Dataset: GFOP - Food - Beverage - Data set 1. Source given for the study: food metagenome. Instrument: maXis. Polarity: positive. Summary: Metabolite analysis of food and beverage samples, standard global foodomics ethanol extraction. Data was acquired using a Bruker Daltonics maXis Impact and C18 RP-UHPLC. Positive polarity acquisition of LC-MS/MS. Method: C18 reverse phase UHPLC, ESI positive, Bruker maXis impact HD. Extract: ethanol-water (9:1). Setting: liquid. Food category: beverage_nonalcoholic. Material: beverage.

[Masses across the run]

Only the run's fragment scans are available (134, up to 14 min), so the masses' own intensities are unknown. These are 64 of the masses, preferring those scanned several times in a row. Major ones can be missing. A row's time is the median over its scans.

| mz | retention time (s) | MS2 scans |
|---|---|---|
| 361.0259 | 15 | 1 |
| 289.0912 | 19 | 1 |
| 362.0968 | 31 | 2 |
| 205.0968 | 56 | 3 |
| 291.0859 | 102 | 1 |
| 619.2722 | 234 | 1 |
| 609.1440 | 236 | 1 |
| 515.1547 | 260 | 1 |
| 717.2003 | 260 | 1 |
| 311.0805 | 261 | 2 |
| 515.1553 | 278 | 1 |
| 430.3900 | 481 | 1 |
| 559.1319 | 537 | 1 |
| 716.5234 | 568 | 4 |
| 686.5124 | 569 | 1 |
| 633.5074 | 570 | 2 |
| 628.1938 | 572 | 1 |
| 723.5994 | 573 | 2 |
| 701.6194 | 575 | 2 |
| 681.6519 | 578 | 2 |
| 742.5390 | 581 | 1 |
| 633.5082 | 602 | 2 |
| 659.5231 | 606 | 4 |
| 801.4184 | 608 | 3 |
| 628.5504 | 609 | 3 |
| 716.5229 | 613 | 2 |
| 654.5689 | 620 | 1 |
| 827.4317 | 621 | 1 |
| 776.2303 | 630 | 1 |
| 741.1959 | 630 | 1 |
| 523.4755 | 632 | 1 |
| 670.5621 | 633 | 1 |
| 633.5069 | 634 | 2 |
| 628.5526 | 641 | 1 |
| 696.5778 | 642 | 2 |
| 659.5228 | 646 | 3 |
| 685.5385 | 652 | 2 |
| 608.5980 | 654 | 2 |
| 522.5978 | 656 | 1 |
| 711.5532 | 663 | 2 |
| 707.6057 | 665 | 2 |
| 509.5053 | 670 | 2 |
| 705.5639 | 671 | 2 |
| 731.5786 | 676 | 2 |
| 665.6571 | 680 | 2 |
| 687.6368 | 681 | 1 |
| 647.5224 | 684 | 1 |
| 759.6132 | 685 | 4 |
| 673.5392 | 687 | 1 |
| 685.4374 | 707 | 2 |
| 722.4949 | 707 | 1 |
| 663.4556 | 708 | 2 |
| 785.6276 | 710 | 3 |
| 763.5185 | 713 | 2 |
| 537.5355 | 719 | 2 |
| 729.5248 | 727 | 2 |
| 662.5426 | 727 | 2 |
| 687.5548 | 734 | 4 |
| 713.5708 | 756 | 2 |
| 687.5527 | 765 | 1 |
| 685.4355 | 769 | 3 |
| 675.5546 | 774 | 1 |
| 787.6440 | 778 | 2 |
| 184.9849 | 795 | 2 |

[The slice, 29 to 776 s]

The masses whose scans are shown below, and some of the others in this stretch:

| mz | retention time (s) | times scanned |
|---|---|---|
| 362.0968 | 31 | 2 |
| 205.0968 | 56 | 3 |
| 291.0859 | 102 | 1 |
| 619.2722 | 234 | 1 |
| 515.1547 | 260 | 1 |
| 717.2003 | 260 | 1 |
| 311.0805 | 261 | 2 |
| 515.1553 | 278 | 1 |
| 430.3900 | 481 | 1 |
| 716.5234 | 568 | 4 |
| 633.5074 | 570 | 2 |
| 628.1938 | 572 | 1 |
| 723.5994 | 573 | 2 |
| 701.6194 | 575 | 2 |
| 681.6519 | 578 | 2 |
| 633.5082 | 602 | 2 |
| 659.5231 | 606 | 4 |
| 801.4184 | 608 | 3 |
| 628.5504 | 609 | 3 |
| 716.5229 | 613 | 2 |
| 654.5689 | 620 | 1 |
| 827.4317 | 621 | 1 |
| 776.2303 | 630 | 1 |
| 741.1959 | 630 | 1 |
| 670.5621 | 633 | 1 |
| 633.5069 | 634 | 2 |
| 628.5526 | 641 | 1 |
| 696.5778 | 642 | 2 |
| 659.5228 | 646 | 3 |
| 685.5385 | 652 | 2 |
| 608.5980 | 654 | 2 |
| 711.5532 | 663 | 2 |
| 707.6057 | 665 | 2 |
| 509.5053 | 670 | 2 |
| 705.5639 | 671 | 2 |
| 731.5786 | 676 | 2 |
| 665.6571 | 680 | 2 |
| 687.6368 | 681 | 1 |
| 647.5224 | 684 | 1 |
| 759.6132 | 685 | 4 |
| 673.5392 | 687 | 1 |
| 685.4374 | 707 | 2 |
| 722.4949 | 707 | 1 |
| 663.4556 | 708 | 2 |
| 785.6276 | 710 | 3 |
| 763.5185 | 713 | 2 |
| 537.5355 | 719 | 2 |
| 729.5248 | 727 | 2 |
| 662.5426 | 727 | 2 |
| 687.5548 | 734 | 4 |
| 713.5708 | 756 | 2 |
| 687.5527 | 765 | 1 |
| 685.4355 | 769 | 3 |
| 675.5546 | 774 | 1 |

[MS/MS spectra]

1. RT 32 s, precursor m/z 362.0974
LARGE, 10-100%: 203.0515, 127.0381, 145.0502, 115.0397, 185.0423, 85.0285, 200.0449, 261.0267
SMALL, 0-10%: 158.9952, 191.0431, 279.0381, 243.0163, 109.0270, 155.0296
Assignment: Losses from the precursor: C6H10O5 to 200.0449. Small ions: 115.0397 C5H7O3+, 85.0285 C4H5O2+.

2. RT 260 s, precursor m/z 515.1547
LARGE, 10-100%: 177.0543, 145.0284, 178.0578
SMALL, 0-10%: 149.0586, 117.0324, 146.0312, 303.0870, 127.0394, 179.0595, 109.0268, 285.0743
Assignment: Fragment formulas: 177.0543 C10H9O3+, 145.0284 C9H5O2+. Tentative composition C26H27O11+. Likely class: Cinnamic acids and derivatives.

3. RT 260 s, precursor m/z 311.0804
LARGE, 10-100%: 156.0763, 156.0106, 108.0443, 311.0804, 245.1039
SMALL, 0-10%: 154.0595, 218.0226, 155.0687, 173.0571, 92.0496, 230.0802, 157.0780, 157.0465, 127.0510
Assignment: Fragments: 245.1039 C12H13N4O2+, 156.0763 C6H10N3O2+, 156.0106 C6H6NO2S+, 108.0443 C6H6NO+. [M+H]+ of C12H14N4O4S, probably Sulfadimethoxine, COc1cc(NS(=O)(=O)c2ccc(N)cc2)nc(OC)n1. Likely class: Benzene and substituted derivatives.
Candidates for C12H14N4O4S [M+H]+, with the chance of each: Sulfadimethoxine, COc1cc(NS(=O)(=O)c2ccc(N)cc2)nc(OC)n1 79%; sulphamoprine, COc1cc(OC)nc(NS(=O)(=O)c2ccc(N)cc2)n1 9%; Sulfadoxine, COc1ncnc(NS(=O)(=O)c2ccc(N)cc2)c1OC 5%; not listed 7%

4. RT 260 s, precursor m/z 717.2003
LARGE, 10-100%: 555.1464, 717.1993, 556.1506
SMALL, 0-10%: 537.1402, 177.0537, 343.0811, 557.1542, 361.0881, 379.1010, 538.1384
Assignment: Losses from the precursor: C6H10O5 to 555.1464. Fragment formulas: 343.0811 C18H15O7+, 177.0537 C10H9O3+. [M+Na]+ of C32H38O17; a weak lead is helonioside A, COc1cc(C=CC(=O)OCC2OC(CO)(OC3OC(CO)C(O)C(O)C3O)C(OC(=O)C=Cc3ccc(O)c(OC)c3)C2O)ccc1O or something close to it.

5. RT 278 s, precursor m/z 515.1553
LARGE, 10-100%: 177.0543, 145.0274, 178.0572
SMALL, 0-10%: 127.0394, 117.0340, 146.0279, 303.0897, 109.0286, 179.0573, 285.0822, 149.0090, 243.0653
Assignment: Tentative composition C26H27O11+. Likely class: Cinnamic acids and derivatives.

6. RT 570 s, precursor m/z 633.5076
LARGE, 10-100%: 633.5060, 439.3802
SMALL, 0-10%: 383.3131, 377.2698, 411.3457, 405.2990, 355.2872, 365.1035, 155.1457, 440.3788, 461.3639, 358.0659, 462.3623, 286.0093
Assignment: Ion formula C37H70NaO6+; adduct and structure open. A better scan would help confirm this.

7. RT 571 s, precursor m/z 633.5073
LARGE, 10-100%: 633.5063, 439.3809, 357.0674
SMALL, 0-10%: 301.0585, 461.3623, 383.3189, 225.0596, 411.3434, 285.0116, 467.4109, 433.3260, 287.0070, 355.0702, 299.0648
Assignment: Ion formula C37H70NaO6+; adduct and structure open. A better scan would help confirm this.

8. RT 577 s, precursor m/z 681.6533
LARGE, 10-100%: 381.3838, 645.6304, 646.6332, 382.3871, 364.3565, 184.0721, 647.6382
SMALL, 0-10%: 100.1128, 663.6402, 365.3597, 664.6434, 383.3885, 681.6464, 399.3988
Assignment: Losses from the precursor: 2 H2O to 645.6304. Assigned product ions: 645.6304 C42H81N2O2+, 381.3838 C24H49N2O+, 364.3565 C24H46NO+, 100.1128 C6H14N+. [M+H]+ of C42H84N2O4; a weak lead is CCCCCCC(O)CCCCCCCCCCC(=O)NCCCCCCNC(=O)CCCCCCCCCCC(O)CCCCCC or something close to it. Likely class: Fatty Acyls.

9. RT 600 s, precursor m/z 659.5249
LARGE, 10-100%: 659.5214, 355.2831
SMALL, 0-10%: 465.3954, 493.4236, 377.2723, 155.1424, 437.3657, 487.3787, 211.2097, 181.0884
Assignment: Fragment formulas: 487.3787 C29H52NaO4+, 465.3954 C29H53O4+, 155.1424 C10H19O+. Tentative composition C39H72NaO6+.

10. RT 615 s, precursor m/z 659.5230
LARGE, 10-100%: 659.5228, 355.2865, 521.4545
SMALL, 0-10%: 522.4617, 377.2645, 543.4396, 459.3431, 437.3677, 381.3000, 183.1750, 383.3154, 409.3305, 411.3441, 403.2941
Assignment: Ion C39H72NaO6+, likely [M+Na]+ of C39H72O6; structure open. A better scan would help confirm this.

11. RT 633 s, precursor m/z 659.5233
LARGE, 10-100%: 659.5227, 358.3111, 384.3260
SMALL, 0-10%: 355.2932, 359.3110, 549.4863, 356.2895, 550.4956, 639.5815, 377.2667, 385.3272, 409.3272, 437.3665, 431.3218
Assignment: Ion formula C39H72NaO6+; adduct and structure open. A better scan would help confirm this.

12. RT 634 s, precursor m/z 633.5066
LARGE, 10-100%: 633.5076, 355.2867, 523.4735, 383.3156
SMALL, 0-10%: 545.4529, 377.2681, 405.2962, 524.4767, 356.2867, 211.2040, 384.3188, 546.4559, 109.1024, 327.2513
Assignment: Assigned ions: 523.4735 C33H63O4+, 405.2962 C23H42NaO4+, 377.2681 C21H38NaO4+. Ion formula C37H70NaO6+; adduct and structure open. Likely class: Glycerolipids.

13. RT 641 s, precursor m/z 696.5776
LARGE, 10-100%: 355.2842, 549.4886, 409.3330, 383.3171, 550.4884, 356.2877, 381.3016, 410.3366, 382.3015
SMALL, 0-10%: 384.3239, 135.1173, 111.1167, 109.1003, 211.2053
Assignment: Peaks explained: 549.4886 C35H65O4+, 409.3330 C25H45O4+, 355.2842 C21H39O4+. Tentative composition C41H78NO7+.

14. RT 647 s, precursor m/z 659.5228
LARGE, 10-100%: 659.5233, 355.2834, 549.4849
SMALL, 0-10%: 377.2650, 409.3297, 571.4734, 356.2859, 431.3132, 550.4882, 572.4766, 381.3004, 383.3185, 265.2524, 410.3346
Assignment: Fragment formulas: 571.4734 C37H63O4+, 431.3132 C25H44NaO4+, 381.3004 C23H41O4+, 377.2650 C21H38NaO4+. Tentative composition C39H72NaO6+.

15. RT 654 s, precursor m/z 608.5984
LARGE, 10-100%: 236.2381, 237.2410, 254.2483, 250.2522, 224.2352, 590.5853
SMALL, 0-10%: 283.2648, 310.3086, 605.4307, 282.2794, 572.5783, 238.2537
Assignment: Losses from the precursor: H2O to 590.5853. Fragments: 590.5853 C39H76NO2+, 310.3086 C20H40NO+, 283.2648 C18H35O2+, 254.2483 C16H32NO+, 250.2522 C17H32N+, 236.2381 C16H30N+. A weak lead: Cer 39:1;O2, C39H77NO3, [M+H]+.

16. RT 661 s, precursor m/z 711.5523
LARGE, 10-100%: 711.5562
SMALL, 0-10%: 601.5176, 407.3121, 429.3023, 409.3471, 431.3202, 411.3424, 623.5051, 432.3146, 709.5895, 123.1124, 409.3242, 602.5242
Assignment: Ion C43H76NaO6+, likely [M+Na]+ of C43H76O6; structure open. Likely class: Glycerolipids. A better scan would help confirm this.

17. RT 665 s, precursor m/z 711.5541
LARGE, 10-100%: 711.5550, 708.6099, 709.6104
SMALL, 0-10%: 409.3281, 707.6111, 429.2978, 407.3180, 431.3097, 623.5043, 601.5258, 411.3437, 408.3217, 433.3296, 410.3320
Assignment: Ion formula C43H76NaO6+; adduct and structure open. A better scan would help confirm this.

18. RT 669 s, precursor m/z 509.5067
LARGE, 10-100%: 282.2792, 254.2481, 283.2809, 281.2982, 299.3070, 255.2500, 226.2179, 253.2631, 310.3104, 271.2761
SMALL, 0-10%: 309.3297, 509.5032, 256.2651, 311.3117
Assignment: Assigned ions: 310.3104 C20H40NO+, 299.3070 C18H39N2O+, 282.2792 C18H36NO+, 254.2481 C16H32NO+, 253.2631 C16H33N2+, 226.2179 C14H28NO+. [M+H]+ of C32H64N2O2; a weak lead is N-[2-(tetradecanoylamino)ethyl]hexadecanamide, CCCCCCCCCCCCCCCC(=O)NCCNC(=O)CCCCCCCCCCCCC or something close to it. Likely class: Fatty Acyls.

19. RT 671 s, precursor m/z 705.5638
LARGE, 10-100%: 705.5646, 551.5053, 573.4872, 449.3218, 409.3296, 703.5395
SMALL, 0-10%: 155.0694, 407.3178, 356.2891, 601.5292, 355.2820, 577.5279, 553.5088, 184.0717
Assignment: Tentative composition C41H78NaO7+.

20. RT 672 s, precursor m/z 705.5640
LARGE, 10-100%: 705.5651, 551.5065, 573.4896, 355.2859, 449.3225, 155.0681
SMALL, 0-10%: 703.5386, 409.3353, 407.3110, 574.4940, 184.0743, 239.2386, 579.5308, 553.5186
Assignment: Fragments: 551.5065 C35H67O4+, 355.2859 C21H39O4+. Tentative composition C41H78NaO7+.

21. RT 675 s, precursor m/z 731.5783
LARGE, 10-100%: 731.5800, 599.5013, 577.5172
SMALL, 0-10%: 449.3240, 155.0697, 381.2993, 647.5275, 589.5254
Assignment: Tentative composition C43H80NaO7+.

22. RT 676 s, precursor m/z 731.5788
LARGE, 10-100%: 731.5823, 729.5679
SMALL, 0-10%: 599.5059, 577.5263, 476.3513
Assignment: Tentative composition C43H80NaO7+. A better scan would help confirm this.

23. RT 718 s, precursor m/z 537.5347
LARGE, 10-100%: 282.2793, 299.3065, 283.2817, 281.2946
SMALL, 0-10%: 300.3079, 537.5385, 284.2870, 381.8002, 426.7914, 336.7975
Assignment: Assigned product ions: 299.3065 C18H39N2O+, 282.2793 C18H36NO+, 281.2946 C18H37N2+. [M+H]+ of C34H68N2O2; a weak lead is N-[2-(hexadecanoylamino)ethyl]hexadecanamide, CCCCCCCCCCCCCCCC(=O)NCCNC(=O)CCCCCCCCCCCCCCC or something close to it. Likely class: Fatty Acyls.

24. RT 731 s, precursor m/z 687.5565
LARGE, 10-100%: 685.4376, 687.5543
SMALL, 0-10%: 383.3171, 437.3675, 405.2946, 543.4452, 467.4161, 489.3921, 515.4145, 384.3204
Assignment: Tentative composition C41H76NaO6+. A better scan would help confirm this.

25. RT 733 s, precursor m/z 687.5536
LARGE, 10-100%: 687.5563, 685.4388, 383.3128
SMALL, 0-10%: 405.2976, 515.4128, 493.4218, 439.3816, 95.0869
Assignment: Fragment formulas: 493.4218 C29H58NaO4+, 383.3128 C21H44NaO4+. Ion formula C41H76NaO6+; adduct and structure open.

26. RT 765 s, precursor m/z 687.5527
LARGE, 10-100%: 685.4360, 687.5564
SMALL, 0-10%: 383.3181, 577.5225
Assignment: Ion formula C41H76NaO6+; adduct and structure open. A better scan would help confirm this.

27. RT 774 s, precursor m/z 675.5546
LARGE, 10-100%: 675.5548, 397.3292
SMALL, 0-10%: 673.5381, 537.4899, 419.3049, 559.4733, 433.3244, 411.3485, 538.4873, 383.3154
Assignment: Assigned product ions: 537.4899 C34H65O4+, 411.3485 C25H47O4+. Tentative composition C40H76NaO6+.

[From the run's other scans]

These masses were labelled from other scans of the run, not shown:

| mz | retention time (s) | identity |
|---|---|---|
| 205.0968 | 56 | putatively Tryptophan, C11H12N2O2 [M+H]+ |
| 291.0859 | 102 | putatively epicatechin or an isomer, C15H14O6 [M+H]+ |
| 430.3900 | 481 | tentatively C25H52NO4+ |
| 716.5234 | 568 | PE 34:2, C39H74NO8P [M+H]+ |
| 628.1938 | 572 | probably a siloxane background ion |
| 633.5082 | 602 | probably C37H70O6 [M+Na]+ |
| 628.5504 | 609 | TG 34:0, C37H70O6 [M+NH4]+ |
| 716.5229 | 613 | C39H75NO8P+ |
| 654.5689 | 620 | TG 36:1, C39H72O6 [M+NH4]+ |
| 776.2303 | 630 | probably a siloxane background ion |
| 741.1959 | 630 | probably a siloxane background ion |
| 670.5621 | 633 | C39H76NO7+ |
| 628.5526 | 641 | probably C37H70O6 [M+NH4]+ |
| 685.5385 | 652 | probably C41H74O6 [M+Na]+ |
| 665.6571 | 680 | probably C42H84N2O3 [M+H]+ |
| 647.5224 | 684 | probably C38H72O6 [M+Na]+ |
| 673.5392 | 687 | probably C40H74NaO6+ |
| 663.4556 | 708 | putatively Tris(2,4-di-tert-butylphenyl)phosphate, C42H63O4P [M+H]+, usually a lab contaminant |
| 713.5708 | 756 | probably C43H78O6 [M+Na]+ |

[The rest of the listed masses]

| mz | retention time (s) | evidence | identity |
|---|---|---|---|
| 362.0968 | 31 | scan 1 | unassigned |
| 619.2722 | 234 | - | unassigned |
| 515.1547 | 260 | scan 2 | tentatively C26H27O11+ |
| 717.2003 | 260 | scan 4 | tentatively helonioside A or an isomer, C32H38O17 [M+Na]+ |
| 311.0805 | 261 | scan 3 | likely Sulfadimethoxine, C12H14N4O4S [M+H]+, often an added standard |
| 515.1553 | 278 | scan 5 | tentatively C26H27O11+ |
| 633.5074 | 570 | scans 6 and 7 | probably C37H70NaO6+ |
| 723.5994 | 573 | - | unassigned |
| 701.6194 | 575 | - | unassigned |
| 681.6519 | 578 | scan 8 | tentatively CCCCCCC(O)CCCCCCCCCCC(=O)NCCCCCCNC(=O)CCCCCCCCCCC(O)CCCCCC or an isomer, C42H84N2O4 [M+H]+, usually a lab contaminant |
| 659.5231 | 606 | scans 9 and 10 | probably C39H72O6 [M+Na]+ |
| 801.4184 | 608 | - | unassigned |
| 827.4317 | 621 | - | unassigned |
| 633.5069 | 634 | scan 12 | C37H70NaO6+ |
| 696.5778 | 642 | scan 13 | tentatively C41H78NO7+ |
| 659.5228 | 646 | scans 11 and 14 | probably C39H72NaO6+ |
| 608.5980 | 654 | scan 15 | tentatively Cer 39:1;O2, C39H77NO3 [M+H]+ |
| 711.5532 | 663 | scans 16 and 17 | probably C43H76O6 [M+Na]+ |
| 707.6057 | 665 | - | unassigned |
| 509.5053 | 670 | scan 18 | tentatively N-[2-(tetradecanoylamino)ethyl]hexadecanamide or an isomer, C32H64N2O2 [M+H]+, usually a lab contaminant |
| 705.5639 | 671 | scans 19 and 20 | tentatively C41H78NaO7+ |
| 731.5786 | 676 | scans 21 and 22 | tentatively C43H80NaO7+ |
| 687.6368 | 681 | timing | probably [M+Na]+ of the molecule that gives 665.6571 (C42H84N2O3) |
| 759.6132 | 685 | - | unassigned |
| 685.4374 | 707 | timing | probably [M+Na]+ of the molecule that gives 663.4556 (putatively Tris(2,4-di-tert-butylphenyl)phosphate), usually a lab contaminant |
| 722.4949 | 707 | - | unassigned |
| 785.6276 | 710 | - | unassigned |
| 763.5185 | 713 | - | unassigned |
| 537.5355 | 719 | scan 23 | tentatively N-[2-(hexadecanoylamino)ethyl]hexadecanamide or an isomer, C34H68N2O2 [M+H]+, usually a lab contaminant |
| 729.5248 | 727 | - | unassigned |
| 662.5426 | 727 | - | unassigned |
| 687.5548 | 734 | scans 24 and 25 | tentatively C41H76NaO6+ |
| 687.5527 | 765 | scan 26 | probably C41H76NaO6+ |
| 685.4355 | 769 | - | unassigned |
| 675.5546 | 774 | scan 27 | tentatively C40H76NaO6+ |

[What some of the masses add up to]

- At 680 s, 2 masses probably come from one molecule, C42H84N2O3: 665.6571 [M+H]+ and 687.6368 [M+Na]+.
- At 708 s, 2 masses probably come from one molecule, putatively Tris(2,4-di-tert-butylphenyl)phosphate (C42H63O4P), usually a lab contaminant: 663.4556 [M+H]+ and 685.4374 [M+Na]+.